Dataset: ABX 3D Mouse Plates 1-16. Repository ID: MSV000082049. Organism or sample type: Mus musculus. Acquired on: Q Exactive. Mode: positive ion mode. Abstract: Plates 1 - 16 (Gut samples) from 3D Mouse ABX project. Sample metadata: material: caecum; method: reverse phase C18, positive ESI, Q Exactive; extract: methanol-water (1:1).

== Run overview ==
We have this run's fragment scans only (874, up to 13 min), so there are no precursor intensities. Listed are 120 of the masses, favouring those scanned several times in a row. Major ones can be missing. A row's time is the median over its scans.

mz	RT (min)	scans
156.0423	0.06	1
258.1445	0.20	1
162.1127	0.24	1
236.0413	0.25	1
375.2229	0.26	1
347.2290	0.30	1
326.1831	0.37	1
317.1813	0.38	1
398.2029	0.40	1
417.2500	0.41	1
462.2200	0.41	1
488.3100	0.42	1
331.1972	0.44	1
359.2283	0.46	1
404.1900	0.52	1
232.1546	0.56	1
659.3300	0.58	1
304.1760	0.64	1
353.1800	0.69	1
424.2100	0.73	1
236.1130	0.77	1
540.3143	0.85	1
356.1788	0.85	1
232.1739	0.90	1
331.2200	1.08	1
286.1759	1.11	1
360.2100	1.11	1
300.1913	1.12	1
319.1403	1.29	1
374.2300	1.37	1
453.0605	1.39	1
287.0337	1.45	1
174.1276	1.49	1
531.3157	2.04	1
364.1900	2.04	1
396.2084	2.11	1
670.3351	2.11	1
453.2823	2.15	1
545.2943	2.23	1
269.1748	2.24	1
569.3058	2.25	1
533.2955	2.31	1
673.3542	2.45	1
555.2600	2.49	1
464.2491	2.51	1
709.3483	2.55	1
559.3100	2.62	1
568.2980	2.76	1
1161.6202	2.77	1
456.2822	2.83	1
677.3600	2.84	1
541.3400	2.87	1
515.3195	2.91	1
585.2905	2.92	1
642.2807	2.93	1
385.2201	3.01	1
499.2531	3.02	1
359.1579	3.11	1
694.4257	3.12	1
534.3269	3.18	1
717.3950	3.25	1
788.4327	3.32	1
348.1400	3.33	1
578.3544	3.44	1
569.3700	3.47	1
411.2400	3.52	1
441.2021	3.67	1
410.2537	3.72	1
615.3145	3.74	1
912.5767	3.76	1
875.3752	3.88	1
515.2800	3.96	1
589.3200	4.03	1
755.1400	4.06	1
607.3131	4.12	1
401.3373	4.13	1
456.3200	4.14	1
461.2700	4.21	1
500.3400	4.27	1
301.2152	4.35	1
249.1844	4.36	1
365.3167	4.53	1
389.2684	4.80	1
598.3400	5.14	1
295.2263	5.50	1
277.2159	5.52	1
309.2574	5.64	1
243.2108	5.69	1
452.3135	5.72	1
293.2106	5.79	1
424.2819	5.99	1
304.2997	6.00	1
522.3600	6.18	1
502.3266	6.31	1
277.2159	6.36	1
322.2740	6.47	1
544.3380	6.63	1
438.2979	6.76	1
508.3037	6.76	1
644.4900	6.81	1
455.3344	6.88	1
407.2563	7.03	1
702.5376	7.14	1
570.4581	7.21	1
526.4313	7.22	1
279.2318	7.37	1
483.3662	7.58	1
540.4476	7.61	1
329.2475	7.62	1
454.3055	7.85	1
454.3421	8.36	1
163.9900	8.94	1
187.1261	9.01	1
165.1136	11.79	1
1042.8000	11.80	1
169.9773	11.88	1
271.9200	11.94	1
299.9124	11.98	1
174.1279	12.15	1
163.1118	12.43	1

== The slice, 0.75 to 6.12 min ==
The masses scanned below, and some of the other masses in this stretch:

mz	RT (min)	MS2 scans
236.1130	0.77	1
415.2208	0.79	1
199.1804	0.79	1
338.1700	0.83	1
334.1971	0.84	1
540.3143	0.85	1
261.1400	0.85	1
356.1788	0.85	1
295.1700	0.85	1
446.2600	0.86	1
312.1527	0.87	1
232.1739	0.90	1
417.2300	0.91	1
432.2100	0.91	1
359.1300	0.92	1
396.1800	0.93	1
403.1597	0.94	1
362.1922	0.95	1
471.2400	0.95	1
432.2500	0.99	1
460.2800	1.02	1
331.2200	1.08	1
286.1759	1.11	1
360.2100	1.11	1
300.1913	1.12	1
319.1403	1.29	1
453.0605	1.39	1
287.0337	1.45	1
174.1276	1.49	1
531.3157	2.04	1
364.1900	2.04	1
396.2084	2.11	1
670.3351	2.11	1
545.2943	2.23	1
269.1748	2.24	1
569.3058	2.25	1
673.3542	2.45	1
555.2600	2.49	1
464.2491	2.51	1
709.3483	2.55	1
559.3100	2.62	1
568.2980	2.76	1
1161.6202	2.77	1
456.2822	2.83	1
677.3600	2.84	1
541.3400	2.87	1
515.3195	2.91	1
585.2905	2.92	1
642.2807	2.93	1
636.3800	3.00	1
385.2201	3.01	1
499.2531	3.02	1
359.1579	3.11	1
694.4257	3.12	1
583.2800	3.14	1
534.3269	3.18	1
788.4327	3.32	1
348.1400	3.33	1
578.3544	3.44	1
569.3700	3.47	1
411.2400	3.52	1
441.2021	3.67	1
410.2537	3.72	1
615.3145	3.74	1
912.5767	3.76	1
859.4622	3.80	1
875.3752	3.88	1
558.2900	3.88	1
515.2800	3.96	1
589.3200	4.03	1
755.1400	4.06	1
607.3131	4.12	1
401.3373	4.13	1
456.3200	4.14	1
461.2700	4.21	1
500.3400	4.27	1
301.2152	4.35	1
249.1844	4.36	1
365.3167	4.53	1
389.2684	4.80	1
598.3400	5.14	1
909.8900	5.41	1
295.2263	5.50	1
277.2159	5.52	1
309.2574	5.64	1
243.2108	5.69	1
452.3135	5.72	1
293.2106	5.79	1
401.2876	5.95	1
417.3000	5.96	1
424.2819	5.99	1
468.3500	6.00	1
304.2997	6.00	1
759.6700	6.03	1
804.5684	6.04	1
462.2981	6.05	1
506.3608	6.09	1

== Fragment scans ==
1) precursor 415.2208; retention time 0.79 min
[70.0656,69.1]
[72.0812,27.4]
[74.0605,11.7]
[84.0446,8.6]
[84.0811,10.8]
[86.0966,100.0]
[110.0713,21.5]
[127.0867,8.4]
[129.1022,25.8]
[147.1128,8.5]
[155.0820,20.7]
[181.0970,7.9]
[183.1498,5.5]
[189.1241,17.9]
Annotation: Tentative composition C18H31N4O7+. (p = 0.77).
Annotated peaks: 189.1241: C8H17N2O3+; 183.1498: C10H19N2O+; 181.0970: C9H13N2O2+; 155.0820: C7H11N2O2+; 147.1128: C6H15N2O2+; 127.0867: C6H11N2O+; 110.0713: C5H8N3+; 86.0966: C5H12N+; 84.0811: C5H10N+; 84.0446: C4H6NO+; 74.0605: C3H8NO+; 72.0812: C4H10N+; 70.0656: C4H8N+

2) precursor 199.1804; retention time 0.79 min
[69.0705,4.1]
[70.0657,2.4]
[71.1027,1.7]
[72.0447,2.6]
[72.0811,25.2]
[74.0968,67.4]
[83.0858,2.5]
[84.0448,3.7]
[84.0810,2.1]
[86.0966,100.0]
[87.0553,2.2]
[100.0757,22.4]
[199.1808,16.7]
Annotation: Ion formula C11H23N2O+; adduct and structure open. A better scan would help confirm this. (p = 0.92).
Annotated peaks: 199.1808: precursor; 100.0757: C5H10NO+; 86.0966: C5H12N+; 74.0968: C4H12N+; 72.0811: C4H10N+; 69.0705: C5H9+

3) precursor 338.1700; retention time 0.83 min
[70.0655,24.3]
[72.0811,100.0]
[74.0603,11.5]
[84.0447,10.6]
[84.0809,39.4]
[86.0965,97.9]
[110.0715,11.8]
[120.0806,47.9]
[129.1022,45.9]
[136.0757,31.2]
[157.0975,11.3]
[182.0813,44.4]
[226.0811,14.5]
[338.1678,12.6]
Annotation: Tentatively Val-Gly-Tyr, CC(C)C(N)C(=O)NCC(=O)NC(Cc1ccc(O)cc1)C(=O)O or a related isomer (C16H23N3O5, [M+H]+). (p = 0.52).
Structure candidates for C16H23N3O5 [M+H]+, most likely first: 0.34 Val-Gly-Tyr, CC(C)C(N)C(=O)NCC(=O)NC(Cc1ccc(O)cc1)C(=O)O; 0.08 Gly-Val-Tyr, CC(C)C(NC(=O)CN)C(=O)NC(Cc1ccc(O)cc1)C(=O)O; 0.58 none of these
Annotated peaks: 338.1678: precursor; 182.0813: C9H12NO3+; 157.0975: C7H13N2O2+; 136.0757: C8H10NO+; 120.0806: C8H10N+; 110.0715: C5H8N3+; 86.0965: C5H12N+; 84.0809: C5H10N+; 84.0447: C4H6NO+; 74.0603: C3H8NO+; 72.0811: C4H10N+; 70.0655: C4H8N+

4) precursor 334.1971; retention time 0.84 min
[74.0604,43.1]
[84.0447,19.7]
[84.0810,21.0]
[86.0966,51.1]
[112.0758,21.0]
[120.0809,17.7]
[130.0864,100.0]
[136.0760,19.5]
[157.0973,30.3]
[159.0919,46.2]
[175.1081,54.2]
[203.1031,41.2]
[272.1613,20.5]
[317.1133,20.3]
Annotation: Tentatively Thr-Thr-Leu, CC(C)CC(NC(=O)C(NC(=O)C(N)C(C)O)C(C)O)C(=O)O or a related isomer (C14H27N3O6, [M+H]+). (p = 0.51).
Annotated peaks: 272.1613: C12H22N3O4+; 203.1031: C8H15N2O4+; 175.1081: C7H15N2O3+; 159.0919: C10H11N2+; 157.0973: C7H13N2O2+; 136.0760: C8H10NO+; 130.0864: C6H12NO2+; 120.0809: C8H10N+; 112.0758: C6H10NO+; 86.0966: C5H12N+; 84.0810: C5H10N+; 84.0447: C4H6NO+; 74.0604: C3H8NO+

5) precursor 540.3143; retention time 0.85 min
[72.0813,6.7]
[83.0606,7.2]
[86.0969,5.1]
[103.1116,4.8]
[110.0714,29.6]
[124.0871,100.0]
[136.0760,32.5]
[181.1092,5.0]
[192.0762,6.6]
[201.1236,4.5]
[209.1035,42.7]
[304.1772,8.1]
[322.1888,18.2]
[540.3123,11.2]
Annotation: Likely formula C24H41N7O7 ([M+H]+, ion C24H42N7O7+). (p = 0.84). Class: Polypeptides. A better scan would help confirm this.
Annotated peaks: 540.3123: precursor; 322.1888: C15H24N5O3+; 209.1035: C9H13N4O2+; 201.1236: C9H17N2O3+; 192.0762: C9H10N3O2+; 181.1092: C8H13N4O+; 136.0760: C8H10NO+; 124.0871: C6H10N3+; 110.0714: C5H8N3+; 103.1116: C6H15O+; 86.0969: C5H12N+; 83.0606: C4H7N2+; 72.0813: C4H10N+

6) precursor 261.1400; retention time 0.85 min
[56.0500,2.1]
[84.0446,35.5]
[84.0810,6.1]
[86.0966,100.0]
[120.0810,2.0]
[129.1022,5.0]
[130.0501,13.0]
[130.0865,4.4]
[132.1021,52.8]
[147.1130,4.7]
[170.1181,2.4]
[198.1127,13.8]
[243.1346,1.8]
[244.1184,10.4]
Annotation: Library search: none. No confident formula. Small ions: 132.1021 C6H14NO2+, 86.0966 C5H12N+, 84.0810 C5H10N+, 84.0446 C4H6NO+. Often a marker: 86.0966 (leucine or isoleucine immonium), 84.0446 (glutamate or glutamine fragment); isomers are possible.

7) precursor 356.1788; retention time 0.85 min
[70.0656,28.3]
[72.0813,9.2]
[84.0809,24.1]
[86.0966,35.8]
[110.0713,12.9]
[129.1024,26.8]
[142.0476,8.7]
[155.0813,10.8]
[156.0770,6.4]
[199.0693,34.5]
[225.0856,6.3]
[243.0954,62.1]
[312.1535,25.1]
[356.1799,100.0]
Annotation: Elutes with scan 4, and together they fit one molecule, C14H27N3O6, as [M+H]+ there and [M+Na]+ here. The ion is then C14H27N3NaO6+.
Annotated peaks: 356.1799: precursor; 312.1535: C12H23N3NaO5+; 243.0954: C8H16N2NaO5+; 225.0856: C8H14N2NaO4+; 199.0693: C6H12N2NaO4+; 156.0770: C6H10N3O2+; 155.0813: C7H11N2O2+; 142.0476: C4H9NNaO3+; 110.0713: C5H8N3+; 86.0966: C5H12N+; 84.0809: C5H10N+; 72.0813: C4H10N+; 70.0656: C4H8N+

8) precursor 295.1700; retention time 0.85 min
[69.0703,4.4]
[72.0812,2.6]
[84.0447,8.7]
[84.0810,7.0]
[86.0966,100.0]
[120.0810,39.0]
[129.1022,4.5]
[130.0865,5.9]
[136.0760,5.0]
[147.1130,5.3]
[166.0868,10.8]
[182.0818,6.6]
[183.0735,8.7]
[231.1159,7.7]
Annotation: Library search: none. No confident formula. Small ions: 147.1130 C6H15N2O2+, 130.0865 C6H12NO2+, 120.0810 C8H10N+, 86.0966 C5H12N+, 84.0810 C5H10N+, 84.0447 C4H6NO+. Often a marker: 120.0810 (phenylalanine immonium), 86.0966 (leucine or isoleucine immonium); isomers are possible.

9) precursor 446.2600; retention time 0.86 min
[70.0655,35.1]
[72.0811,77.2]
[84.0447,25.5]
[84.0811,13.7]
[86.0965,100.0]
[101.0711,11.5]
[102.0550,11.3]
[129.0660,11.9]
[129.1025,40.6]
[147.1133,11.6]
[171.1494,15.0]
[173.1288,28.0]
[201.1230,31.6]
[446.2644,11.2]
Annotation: Likely formula C19H35N5O7 ([M+H]+, ion C19H36N5O7+). A better scan would help confirm this. (p = 0.74).
Structure candidates for C19H35N5O7 [M+H]+, most likely first: 0.07 CC(C)CC(NC(=O)C(CO)NC(=O)C(CCC(N)=O)NC(=O)C(N)C(C)C)C(=O)O (in silico); 0.04 CCC(C)C(NC(=O)C(CO)NC(=O)C(CCC(N)=O)NC(=O)C(N)C(C)C)C(=O)O (in silico); 0.89 none of these
Annotated peaks: 446.2644: precursor; 201.1230: C9H17N2O3+; 173.1288: C8H17N2O2+; 171.1494: C9H19N2O+; 147.1133: C6H15N2O2+; 129.0660: C5H9N2O2+; 102.0550: C4H8NO2+; 101.0711: C4H9N2O+; 86.0965: C5H12N+; 84.0811: C5H10N+; 84.0447: C4H6NO+; 72.0811: C4H10N+; 70.0655: C4H8N+

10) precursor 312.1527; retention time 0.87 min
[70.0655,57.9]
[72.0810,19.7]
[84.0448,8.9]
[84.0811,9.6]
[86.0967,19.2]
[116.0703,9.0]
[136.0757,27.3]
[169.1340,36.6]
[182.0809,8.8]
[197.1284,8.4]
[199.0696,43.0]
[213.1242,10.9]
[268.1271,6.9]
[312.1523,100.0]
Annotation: Tentative composition C9H22N5O7+. May be an in-source fragment. (p = 0.89).
Annotated peaks: 312.1523: precursor; 182.0809: C7H10N4O2+•; 116.0703: C5H10NO2+; 86.0967: C5H12N+; 84.0811: C5H10N+; 84.0448: C4H6NO+; 72.0810: C4H10N+; 70.0655: C4H8N+

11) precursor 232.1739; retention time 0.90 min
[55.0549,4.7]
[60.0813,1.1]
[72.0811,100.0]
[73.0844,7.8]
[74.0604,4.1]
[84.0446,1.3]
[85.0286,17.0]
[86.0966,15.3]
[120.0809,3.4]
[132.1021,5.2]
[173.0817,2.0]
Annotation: Likely formula C11H22N2O3 ([M+H]+, ion C11H23N2O3+). (p = 0.93) Class: Carboxylic acids and derivatives. What was isolated is the M+1 isotope of that ion.

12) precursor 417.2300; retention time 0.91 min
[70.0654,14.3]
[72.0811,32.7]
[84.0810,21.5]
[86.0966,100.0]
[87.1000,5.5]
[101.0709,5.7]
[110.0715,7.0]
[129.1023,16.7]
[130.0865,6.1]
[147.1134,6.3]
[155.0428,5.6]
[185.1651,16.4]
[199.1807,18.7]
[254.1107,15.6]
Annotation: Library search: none. No confident formula. Small ions: 147.1134 C6H15N2O2+, 130.0865 C6H12NO2+, 110.0715 C5H8N3+, 101.0709 C4H9N2O+, 86.0966 C5H12N+, 84.0810 C5H10N+, 72.0811 C4H10N+, 70.0654 C4H8N+. Often a marker: 86.0966 (leucine or isoleucine immonium), 84.0810 (lysine or pipecolate immonium); isomers are possible.

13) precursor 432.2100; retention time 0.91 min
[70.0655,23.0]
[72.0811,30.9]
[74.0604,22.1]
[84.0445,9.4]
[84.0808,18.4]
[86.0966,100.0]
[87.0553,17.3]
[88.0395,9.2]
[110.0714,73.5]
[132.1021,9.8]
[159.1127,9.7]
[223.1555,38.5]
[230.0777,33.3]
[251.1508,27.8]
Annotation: Likely formula C17H29N5O8 ([M+H]+, ion C17H30N5O8+). A better scan would help confirm this. (p = 0.80).
Annotated peaks: 251.1508: C12H19N4O2+; 230.0777: C8H12N3O5+; 223.1555: C11H19N4O+; 159.1127: C7H15N2O2+; 132.1021: C6H14NO2+; 110.0714: C5H8N3+; 88.0395: C3H6NO2+; 87.0553: C3H7N2O+; 86.0966: C5H12N+; 84.0808: C5H10N+; 84.0445: C4H6NO+; 74.0604: C3H8NO+; 72.0811: C4H10N+; 70.0655: C4H8N+

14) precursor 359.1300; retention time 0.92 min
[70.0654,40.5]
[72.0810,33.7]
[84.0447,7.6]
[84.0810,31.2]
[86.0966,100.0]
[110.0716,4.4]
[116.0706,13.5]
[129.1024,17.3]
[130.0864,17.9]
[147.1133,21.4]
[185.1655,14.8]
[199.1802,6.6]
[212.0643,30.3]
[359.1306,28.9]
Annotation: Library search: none. Candidate ion formulas, none certain: C11H23N2O11+ 0.40. Small ions: 147.1133 C6H15N2O2+, 130.0864 C6H12NO2+, 116.0706 C5H10NO2+, 86.0966 C5H12N+, 84.0810 C5H10N+, 84.0447 C4H6NO+, 72.0810 C4H10N+, 70.0654 C4H8N+. Often a marker: 86.0966 (leucine or isoleucine immonium), 84.0810 (lysine or pipecolate immonium), 70.0654 (proline immonium); isomers are possible.

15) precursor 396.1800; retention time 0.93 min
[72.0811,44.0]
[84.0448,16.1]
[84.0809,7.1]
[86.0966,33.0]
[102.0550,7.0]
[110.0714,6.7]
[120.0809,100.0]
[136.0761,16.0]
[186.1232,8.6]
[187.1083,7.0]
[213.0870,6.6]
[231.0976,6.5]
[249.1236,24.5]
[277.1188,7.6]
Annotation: Tentative composition C15H30N3O7S+. Another ion of the same compound would help confirm this. (p = 0.66).
Annotated peaks: 277.1188: C14H17N2O4+; 249.1236: C13H17N2O3+; 231.0976: C9H15N2O5+; 213.0870: C9H13N2O4+; 187.1083: C8H15N2O3+; 186.1232: C8H16N3O2+; 136.0761: C8H10NO+; 120.0809: C8H10N+; 110.0714: C5H8N3+; 102.0550: C4H8NO2+; 86.0966: C5H12N+; 84.0809: C5H10N+; 84.0448: C4H6NO+; 72.0811: C4H10N+

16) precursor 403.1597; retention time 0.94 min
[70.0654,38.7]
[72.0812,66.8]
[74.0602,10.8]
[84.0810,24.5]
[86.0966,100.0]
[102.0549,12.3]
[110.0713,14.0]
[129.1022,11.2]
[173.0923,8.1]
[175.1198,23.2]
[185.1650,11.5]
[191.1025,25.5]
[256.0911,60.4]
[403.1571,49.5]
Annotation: Tentative composition C17H24N4NaO6+. Another ion of the same compound would help confirm this. (p = 0.53).
Annotated peaks: 403.1571: precursor; 256.0911: C8H15N3NaO5+; 191.1025: C7H15N2O4+; 185.1650: C10H21N2O+; 175.1198: C6H15N4O2+; 173.0923: C7H13N2O3+; 110.0713: C5H8N3+; 102.0549: C4H8NO2+; 86.0966: C5H12N+; 84.0810: C5H10N+; 74.0602: C3H8NO+; 72.0812: C4H10N+; 70.0654: C4H8N+

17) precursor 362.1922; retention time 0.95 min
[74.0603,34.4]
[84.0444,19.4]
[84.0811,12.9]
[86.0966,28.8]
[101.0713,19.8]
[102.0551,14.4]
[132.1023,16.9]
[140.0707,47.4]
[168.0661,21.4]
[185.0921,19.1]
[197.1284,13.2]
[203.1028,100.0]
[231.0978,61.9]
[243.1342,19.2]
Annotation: Likely formula C15H27N3O7 ([M+H]+, ion C15H28N3O7+). (p = 0.99). Class: Polypeptides.
Structure candidates for C15H27N3O7 [M+H]+, most likely first: 0.25 Thr-Glu-Leu, CC(C)CC(NC(=O)C(CCC(=O)O)NC(=O)C(N)C(C)O)C(=O)O; 0.09 Thr-Glu-Ile, CCC(C)C(NC(=O)C(CCC(=O)O)NC(=O)C(N)C(C)O)C(=O)O; 0.66 none of these
Annotated peaks: 243.1342: C11H19N2O4+; 231.0978: C9H15N2O5+; 203.1028: C8H15N2O4+; 197.1284: C10H17N2O2+; 185.0921: C8H13N2O3+; 168.0661: C8H10NO3+; 140.0707: C7H10NO2+; 132.1023: C6H14NO2+; 102.0551: C4H8NO2+; 101.0713: C4H9N2O+; 86.0966: C5H12N+; 84.0811: C5H10N+; 84.0444: C4H6NO+; 74.0603: C3H8NO+

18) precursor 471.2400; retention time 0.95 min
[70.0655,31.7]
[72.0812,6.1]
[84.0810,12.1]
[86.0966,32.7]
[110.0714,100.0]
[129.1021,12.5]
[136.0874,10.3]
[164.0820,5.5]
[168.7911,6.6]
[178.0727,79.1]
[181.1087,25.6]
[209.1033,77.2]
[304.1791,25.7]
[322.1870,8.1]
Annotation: Likely formula C20H34N6O5S ([M+H]+, ion C20H35N6O5S+). (p = 0.74).
Structure candidates for C20H34N6O5S [M+H]+, most likely first: 0.07 CCC(C)C(NC(=O)C(C)NC(=O)C(N)Cc1cnc[nH]1)C(=O)NC(CCSC)C(=O)O (in silico); 0.05 CSCCC(NC(=O)C(CC(C)C)NC(=O)C(C)NC(=O)C(N)Cc1cnc[nH]1)C(=O)O (in silico); 0.88 none of these
Annotated peaks: 322.1870: C15H24N5O3+; 304.1791: C17H24N2O3+•; 209.1033: C9H13N4O2+; 181.1087: C8H13N4O+; 178.0727: C7H8N5O+; 164.0820: C8H10N3O+; 136.0874: C7H10N3+; 110.0714: C5H8N3+; 86.0966: C5H12N+; 84.0810: C5H10N+; 72.0812: C4H10N+; 70.0655: C4H8N+

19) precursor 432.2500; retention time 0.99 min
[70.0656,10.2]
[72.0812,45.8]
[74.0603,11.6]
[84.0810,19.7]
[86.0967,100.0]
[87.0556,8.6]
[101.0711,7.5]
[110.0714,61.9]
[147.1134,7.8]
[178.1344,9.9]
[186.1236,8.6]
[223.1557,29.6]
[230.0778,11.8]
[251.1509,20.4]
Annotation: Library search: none. Candidate ion formulas, none certain: C23H34N3O5+ 0.24. Small ions: 147.1134 C6H15N2O2+, 110.0714 C5H8N3+, 101.0711 C4H9N2O+, 87.0556 C3H7N2O+, 86.0967 C5H12N+, 84.0810 C5H10N+, 74.0603 C3H8NO+, 72.0812 C4H10N+, 70.0656 C4H8N+. Often a marker: 110.0714 (histidine immonium), 86.0967 (leucine or isoleucine immonium), 84.0810 (lysine or pipecolate immonium); isomers are possible.

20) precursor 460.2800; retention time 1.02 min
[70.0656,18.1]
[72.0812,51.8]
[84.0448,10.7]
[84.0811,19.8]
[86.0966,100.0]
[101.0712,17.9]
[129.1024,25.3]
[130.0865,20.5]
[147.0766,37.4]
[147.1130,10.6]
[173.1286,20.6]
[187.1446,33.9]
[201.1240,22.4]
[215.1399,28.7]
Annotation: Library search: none. Candidate ion formulas, none certain: C25H38N3O5+ 0.50. If right, neutral C25H37N3O5, [M+H]+. Assuming C25H38N3O5+: assigned ions: 215.1399 C10H19N2O3+, 201.1240 C9H17N2O3+, 187.1446 C9H19N2O2+, 173.1286 C8H17N2O2+, 147.1130 C6H15N2O2+, 147.0766 C5H11N2O3+, 130.0865 C6H12NO2+, 101.0712 C4H9N2O+, 86.0966 C5H12N+, 84.0811 C5H10N+, 84.0448 C4H6NO+, 72.0812 C4H10N+, 70.0656 C4H8N+.

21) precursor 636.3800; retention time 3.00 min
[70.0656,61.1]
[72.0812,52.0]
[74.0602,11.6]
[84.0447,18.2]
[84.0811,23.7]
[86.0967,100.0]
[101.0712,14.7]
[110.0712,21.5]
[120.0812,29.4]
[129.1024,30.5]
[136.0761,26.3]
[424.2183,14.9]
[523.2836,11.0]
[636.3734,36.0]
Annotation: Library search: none. No confident formula. Small ions: 136.0761 C8H10NO+, 120.0812 C8H10N+, 110.0712 C5H8N3+, 101.0712 C4H9N2O+, 86.0967 C5H12N+, 84.0811 C5H10N+, 84.0447 C4H6NO+, 74.0602 C3H8NO+, 72.0812 C4H10N+, 70.0656 C4H8N+. Often a marker: 136.0761 (tyrosine immonium), 120.0812 (phenylalanine immonium), 110.0712 (histidine immonium); isomers are possible.

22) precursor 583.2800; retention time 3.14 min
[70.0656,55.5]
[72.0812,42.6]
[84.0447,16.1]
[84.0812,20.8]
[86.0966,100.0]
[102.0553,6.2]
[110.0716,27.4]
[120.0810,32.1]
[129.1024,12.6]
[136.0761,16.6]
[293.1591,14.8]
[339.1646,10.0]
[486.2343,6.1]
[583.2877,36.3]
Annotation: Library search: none. No confident formula. Small ions: 136.0761 C8H10NO+, 120.0810 C8H10N+, 110.0716 C5H8N3+, 102.0553 C4H8NO2+, 86.0966 C5H12N+, 84.0812 C5H10N+, 84.0447 C4H6NO+, 72.0812 C4H10N+, 70.0656 C4H8N+. Often a marker: 136.0761 (tyrosine immonium), 120.0810 (phenylalanine immonium), 110.0716 (histidine immonium); isomers are possible.

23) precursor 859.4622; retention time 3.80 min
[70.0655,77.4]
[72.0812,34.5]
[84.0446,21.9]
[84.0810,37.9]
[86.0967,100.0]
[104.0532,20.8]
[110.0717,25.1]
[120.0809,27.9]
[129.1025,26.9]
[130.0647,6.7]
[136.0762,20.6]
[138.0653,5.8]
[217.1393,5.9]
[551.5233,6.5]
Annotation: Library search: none. No confident formula. Small ions: 136.0762 C8H10NO+, 130.0647 C9H8N+, 120.0809 C8H10N+, 110.0717 C5H8N3+, 86.0967 C5H12N+, 84.0810 C5H10N+, 84.0446 C4H6NO+, 72.0812 C4H10N+, 70.0655 C4H8N+. Often a marker: 136.0762 (tyrosine immonium), 120.0809 (phenylalanine immonium), 110.0717 (histidine immonium); isomers are possible.

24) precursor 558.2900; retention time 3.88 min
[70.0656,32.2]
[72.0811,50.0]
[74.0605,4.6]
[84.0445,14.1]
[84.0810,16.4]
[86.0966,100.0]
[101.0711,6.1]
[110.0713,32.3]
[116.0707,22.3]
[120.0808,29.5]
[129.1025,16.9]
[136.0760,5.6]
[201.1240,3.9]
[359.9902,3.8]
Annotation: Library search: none. No confident formula. Small ions: 136.0760 C8H10NO+, 120.0808 C8H10N+, 116.0707 C5H10NO2+, 110.0713 C5H8N3+, 101.0711 C4H9N2O+, 86.0966 C5H12N+, 84.0810 C5H10N+, 84.0445 C4H6NO+, 72.0811 C4H10N+, 70.0656 C4H8N+. Often a marker: 120.0808 (phenylalanine immonium), 110.0713 (histidine immonium), 86.0966 (leucine or isoleucine immonium); isomers are possible.

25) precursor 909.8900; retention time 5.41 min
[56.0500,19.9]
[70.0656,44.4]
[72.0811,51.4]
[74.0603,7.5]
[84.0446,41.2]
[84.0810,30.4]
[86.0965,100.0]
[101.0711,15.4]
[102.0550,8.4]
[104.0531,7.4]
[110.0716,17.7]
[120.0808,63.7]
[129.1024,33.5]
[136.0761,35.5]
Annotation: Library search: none. No confident formula. Small ions: 136.0761 C8H10NO+, 120.0808 C8H10N+, 110.0716 C5H8N3+, 102.0550 C4H8NO2+, 101.0711 C4H9N2O+, 86.0965 C5H12N+, 84.0810 C5H10N+, 84.0446 C4H6NO+, 74.0603 C3H8NO+, 72.0811 C4H10N+, 70.0656 C4H8N+, 56.0500 C3H6N+. Often a marker: 136.0761 (tyrosine immonium), 120.0808 (phenylalanine immonium), 110.0716 (histidine immonium); isomers are possible.

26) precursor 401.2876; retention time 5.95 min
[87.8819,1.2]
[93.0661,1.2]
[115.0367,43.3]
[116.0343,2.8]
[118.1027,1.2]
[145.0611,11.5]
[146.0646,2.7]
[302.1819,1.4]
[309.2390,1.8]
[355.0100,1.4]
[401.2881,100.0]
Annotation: Tentative composition C20H42NaO6+. A better scan would help confirm this. (p = 0.70).
Annotated peaks: 401.2881: precursor; 115.0367: C3H8NaO3+

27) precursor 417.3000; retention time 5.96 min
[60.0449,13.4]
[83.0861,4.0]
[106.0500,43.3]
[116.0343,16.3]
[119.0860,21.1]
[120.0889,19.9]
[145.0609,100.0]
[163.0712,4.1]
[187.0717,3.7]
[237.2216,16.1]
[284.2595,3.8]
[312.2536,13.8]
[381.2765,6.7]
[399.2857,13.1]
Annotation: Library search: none. No confident formula. Small ions: 145.0609 C5H9N2O3+, 119.0860 C9H11+, 116.0343 C4H6NO3+, 106.0500 C3H8NO3+, 60.0449 C2H6NO+.

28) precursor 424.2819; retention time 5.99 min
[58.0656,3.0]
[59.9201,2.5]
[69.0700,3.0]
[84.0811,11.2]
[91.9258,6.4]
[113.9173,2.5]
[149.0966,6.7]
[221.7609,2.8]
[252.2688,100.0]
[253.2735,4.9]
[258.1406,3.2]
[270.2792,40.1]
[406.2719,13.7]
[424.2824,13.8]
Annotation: Likely formula C20H42NO6P ([M+H]+, ion C20H43NO6P+). (p = 0.89). Class: Glycerophospholipids.
Annotated peaks: 424.2824: precursor; 406.2719: C20H41NO5P+; 270.2792: C17H36NO+; 252.2688: C17H34N+; 149.0966: C10H13O+; 84.0811: C5H10N+

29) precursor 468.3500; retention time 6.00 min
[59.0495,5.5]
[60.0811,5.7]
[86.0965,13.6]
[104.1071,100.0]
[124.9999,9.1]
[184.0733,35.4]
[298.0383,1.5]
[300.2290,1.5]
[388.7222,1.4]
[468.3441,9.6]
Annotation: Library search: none. No confident formula. Small ions: 104.1071 C5H14NO+, 86.0965 C5H12N+, 60.0811 C3H10N+, 59.0495 C3H7O+. Often a marker: 104.1071 (choline); isomers are possible.

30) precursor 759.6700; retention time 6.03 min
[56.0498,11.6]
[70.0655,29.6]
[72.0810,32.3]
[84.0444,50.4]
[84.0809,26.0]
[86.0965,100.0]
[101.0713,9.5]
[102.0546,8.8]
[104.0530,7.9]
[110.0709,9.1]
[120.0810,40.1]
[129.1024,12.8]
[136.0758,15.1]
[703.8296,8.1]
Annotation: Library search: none. No confident formula. Small ions: 136.0758 C8H10NO+, 120.0810 C8H10N+, 110.0709 C5H8N3+, 102.0546 C4H8NO2+, 101.0713 C4H9N2O+, 86.0965 C5H12N+, 84.0809 C5H10N+, 84.0444 C4H6NO+, 72.0810 C4H10N+, 70.0655 C4H8N+, 56.0498 C3H6N+. Often a marker: 136.0758 (tyrosine immonium), 120.0810 (phenylalanine immonium), 86.0965 (leucine or isoleucine immonium); isomers are possible.

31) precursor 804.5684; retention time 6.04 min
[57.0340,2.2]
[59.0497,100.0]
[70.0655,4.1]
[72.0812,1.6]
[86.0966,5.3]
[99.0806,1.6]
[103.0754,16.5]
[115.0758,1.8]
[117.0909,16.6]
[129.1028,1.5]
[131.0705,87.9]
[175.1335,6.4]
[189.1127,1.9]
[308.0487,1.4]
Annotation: Tentative composition C39H82NO15+. (p = 0.69).
Structure candidates for C39H78O15 [M+NH4]+, most likely first: 0.11 CC(O)COC(C)COC(C)COC(C)COC(C)COC(C)COC(C)COC(C)COC(C)COC(C)COC(C)COC(C)COC(C)C(=O)O (in silico); 0.06 CC(O)COC(C)COC(C)COC(C)COC(C)COC(C)COC(C)COC(C)COC(C)COC(C)COC(C)COC(C)COCCC(=O)O; 0.83 none of these
Annotated peaks: 175.1335: C9H19O3+; 131.0705: C6H11O3+; 117.0909: C6H13O2+; 103.0754: C5H11O2+; 59.0497: C3H7O+

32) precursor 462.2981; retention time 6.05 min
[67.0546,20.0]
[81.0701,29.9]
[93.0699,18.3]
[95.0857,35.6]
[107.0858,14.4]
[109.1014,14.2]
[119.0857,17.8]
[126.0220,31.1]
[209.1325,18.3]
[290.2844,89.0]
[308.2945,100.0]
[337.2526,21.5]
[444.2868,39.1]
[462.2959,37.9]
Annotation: Probably LPE O-18:3, C23H44NO6P, as [M+H]+. (p = 0.82).
Annotated peaks: 462.2959: precursor; 444.2868: C23H43NO5P+; 308.2945: C20H38NO+; 290.2844: C20H36N+; 209.1325: C16H17+; 119.0857: C9H11+; 109.1014: C8H13+; 107.0858: C8H11+; 95.0857: C7H11+; 93.0699: C7H9+; 81.0701: C6H9+; 67.0546: C5H7+

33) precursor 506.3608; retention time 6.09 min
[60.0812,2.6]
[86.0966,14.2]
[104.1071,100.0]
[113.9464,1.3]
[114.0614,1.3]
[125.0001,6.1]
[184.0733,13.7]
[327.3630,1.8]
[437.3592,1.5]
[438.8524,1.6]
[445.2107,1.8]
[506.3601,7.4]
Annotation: Probably LPC O-18:2, C26H52NO6P, as [M+H]+. (p = 0.78).
Annotated peaks: 506.3601: precursor; 184.0733: C5H15NO4P+; 125.0001: C2H6O4P+; 104.1071: C5H14NO+; 86.0966: C5H12N+

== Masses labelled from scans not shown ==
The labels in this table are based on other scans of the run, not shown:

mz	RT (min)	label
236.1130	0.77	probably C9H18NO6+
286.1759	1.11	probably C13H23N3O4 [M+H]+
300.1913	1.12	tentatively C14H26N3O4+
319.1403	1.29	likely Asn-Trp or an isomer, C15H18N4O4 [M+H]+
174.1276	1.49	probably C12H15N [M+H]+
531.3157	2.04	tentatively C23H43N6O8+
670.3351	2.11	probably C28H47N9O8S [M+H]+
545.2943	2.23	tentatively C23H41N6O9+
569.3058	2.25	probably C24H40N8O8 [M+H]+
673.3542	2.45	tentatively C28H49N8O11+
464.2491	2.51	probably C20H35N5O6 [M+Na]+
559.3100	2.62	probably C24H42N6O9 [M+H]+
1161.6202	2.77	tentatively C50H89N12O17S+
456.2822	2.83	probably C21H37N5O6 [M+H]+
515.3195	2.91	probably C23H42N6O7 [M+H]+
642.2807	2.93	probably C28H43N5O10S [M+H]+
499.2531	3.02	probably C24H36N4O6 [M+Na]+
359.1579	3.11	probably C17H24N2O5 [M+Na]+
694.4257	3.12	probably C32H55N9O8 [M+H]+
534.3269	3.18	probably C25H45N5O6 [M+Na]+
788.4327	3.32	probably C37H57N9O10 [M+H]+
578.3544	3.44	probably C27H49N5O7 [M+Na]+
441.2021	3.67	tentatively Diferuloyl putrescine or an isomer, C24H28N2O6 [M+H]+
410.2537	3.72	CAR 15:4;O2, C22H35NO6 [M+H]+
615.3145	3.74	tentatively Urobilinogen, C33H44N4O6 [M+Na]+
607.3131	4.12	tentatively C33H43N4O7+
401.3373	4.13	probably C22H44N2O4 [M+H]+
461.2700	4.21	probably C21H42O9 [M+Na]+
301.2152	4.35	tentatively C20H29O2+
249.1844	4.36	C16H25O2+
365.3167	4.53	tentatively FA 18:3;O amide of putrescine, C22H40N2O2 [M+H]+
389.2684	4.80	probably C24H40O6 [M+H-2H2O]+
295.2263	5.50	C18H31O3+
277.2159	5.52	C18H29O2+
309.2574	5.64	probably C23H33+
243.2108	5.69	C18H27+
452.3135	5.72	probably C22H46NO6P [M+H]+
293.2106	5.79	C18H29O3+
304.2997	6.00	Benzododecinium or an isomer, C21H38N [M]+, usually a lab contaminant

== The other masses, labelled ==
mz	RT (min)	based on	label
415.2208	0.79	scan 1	tentatively C18H31N4O7+
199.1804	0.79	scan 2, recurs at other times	probably C11H23N2O+ (perhaps background, or a peak's tail)
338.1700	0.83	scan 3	tentatively Val-Gly-Tyr or an isomer, C16H23N3O5 [M+H]+
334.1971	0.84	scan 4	tentatively Thr-Thr-Leu or an isomer, C14H27N3O6 [M+H]+
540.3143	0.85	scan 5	probably C24H41N7O7 [M+H]+
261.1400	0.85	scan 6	unknown
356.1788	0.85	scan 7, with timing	probably [M+Na]+ of the molecule that gives 334.1971 (tentatively Thr-Thr-Leu or an isomer)
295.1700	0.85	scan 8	unknown
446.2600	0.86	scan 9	probably C19H35N5O7 [M+H]+
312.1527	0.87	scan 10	tentatively C9H22N5O7+
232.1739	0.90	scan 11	perhaps an isotope peak of C11H23N2O3+
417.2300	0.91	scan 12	unknown
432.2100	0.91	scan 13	probably C17H29N5O8 [M+H]+
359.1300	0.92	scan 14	unknown
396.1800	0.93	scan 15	tentatively C15H30N3O7S+
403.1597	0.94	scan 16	tentatively C17H24N4NaO6+
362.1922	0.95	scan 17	probably C15H27N3O7 [M+H]+
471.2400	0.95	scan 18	probably C20H34N6O5S [M+H]+
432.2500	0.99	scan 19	unknown
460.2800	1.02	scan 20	unknown
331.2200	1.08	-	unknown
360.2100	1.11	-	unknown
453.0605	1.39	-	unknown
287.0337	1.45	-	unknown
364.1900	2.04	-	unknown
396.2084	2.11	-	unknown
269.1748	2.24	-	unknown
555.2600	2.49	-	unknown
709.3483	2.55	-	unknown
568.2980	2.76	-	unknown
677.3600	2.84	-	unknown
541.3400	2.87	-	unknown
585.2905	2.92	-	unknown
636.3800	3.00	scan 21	unknown
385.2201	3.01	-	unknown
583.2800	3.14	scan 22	unknown
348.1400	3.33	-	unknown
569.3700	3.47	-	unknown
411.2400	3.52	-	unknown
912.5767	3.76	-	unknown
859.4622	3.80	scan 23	unknown
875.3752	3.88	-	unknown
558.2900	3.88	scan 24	unknown
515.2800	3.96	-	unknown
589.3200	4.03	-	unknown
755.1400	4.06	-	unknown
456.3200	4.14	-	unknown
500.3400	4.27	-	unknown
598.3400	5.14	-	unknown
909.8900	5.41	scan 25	unknown
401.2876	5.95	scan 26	tentatively C20H42NaO6+
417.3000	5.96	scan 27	unknown
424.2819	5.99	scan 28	probably C20H42NO6P [M+H]+
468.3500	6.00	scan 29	unknown
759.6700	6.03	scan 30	unknown
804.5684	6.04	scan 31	tentatively C39H82NO15+
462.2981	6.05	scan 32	likely LPE O-18:3, C23H44NO6P [M+H]+
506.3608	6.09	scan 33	likely LPC O-18:2, C26H52NO6P [M+H]+

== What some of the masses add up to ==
- At 0.84 min, 2 masses probably come from one molecule, tentatively Thr-Thr-Leu or an isomer (C14H27N3O6): 334.1971 [M+H]+ and 356.1788 [M+Na]+.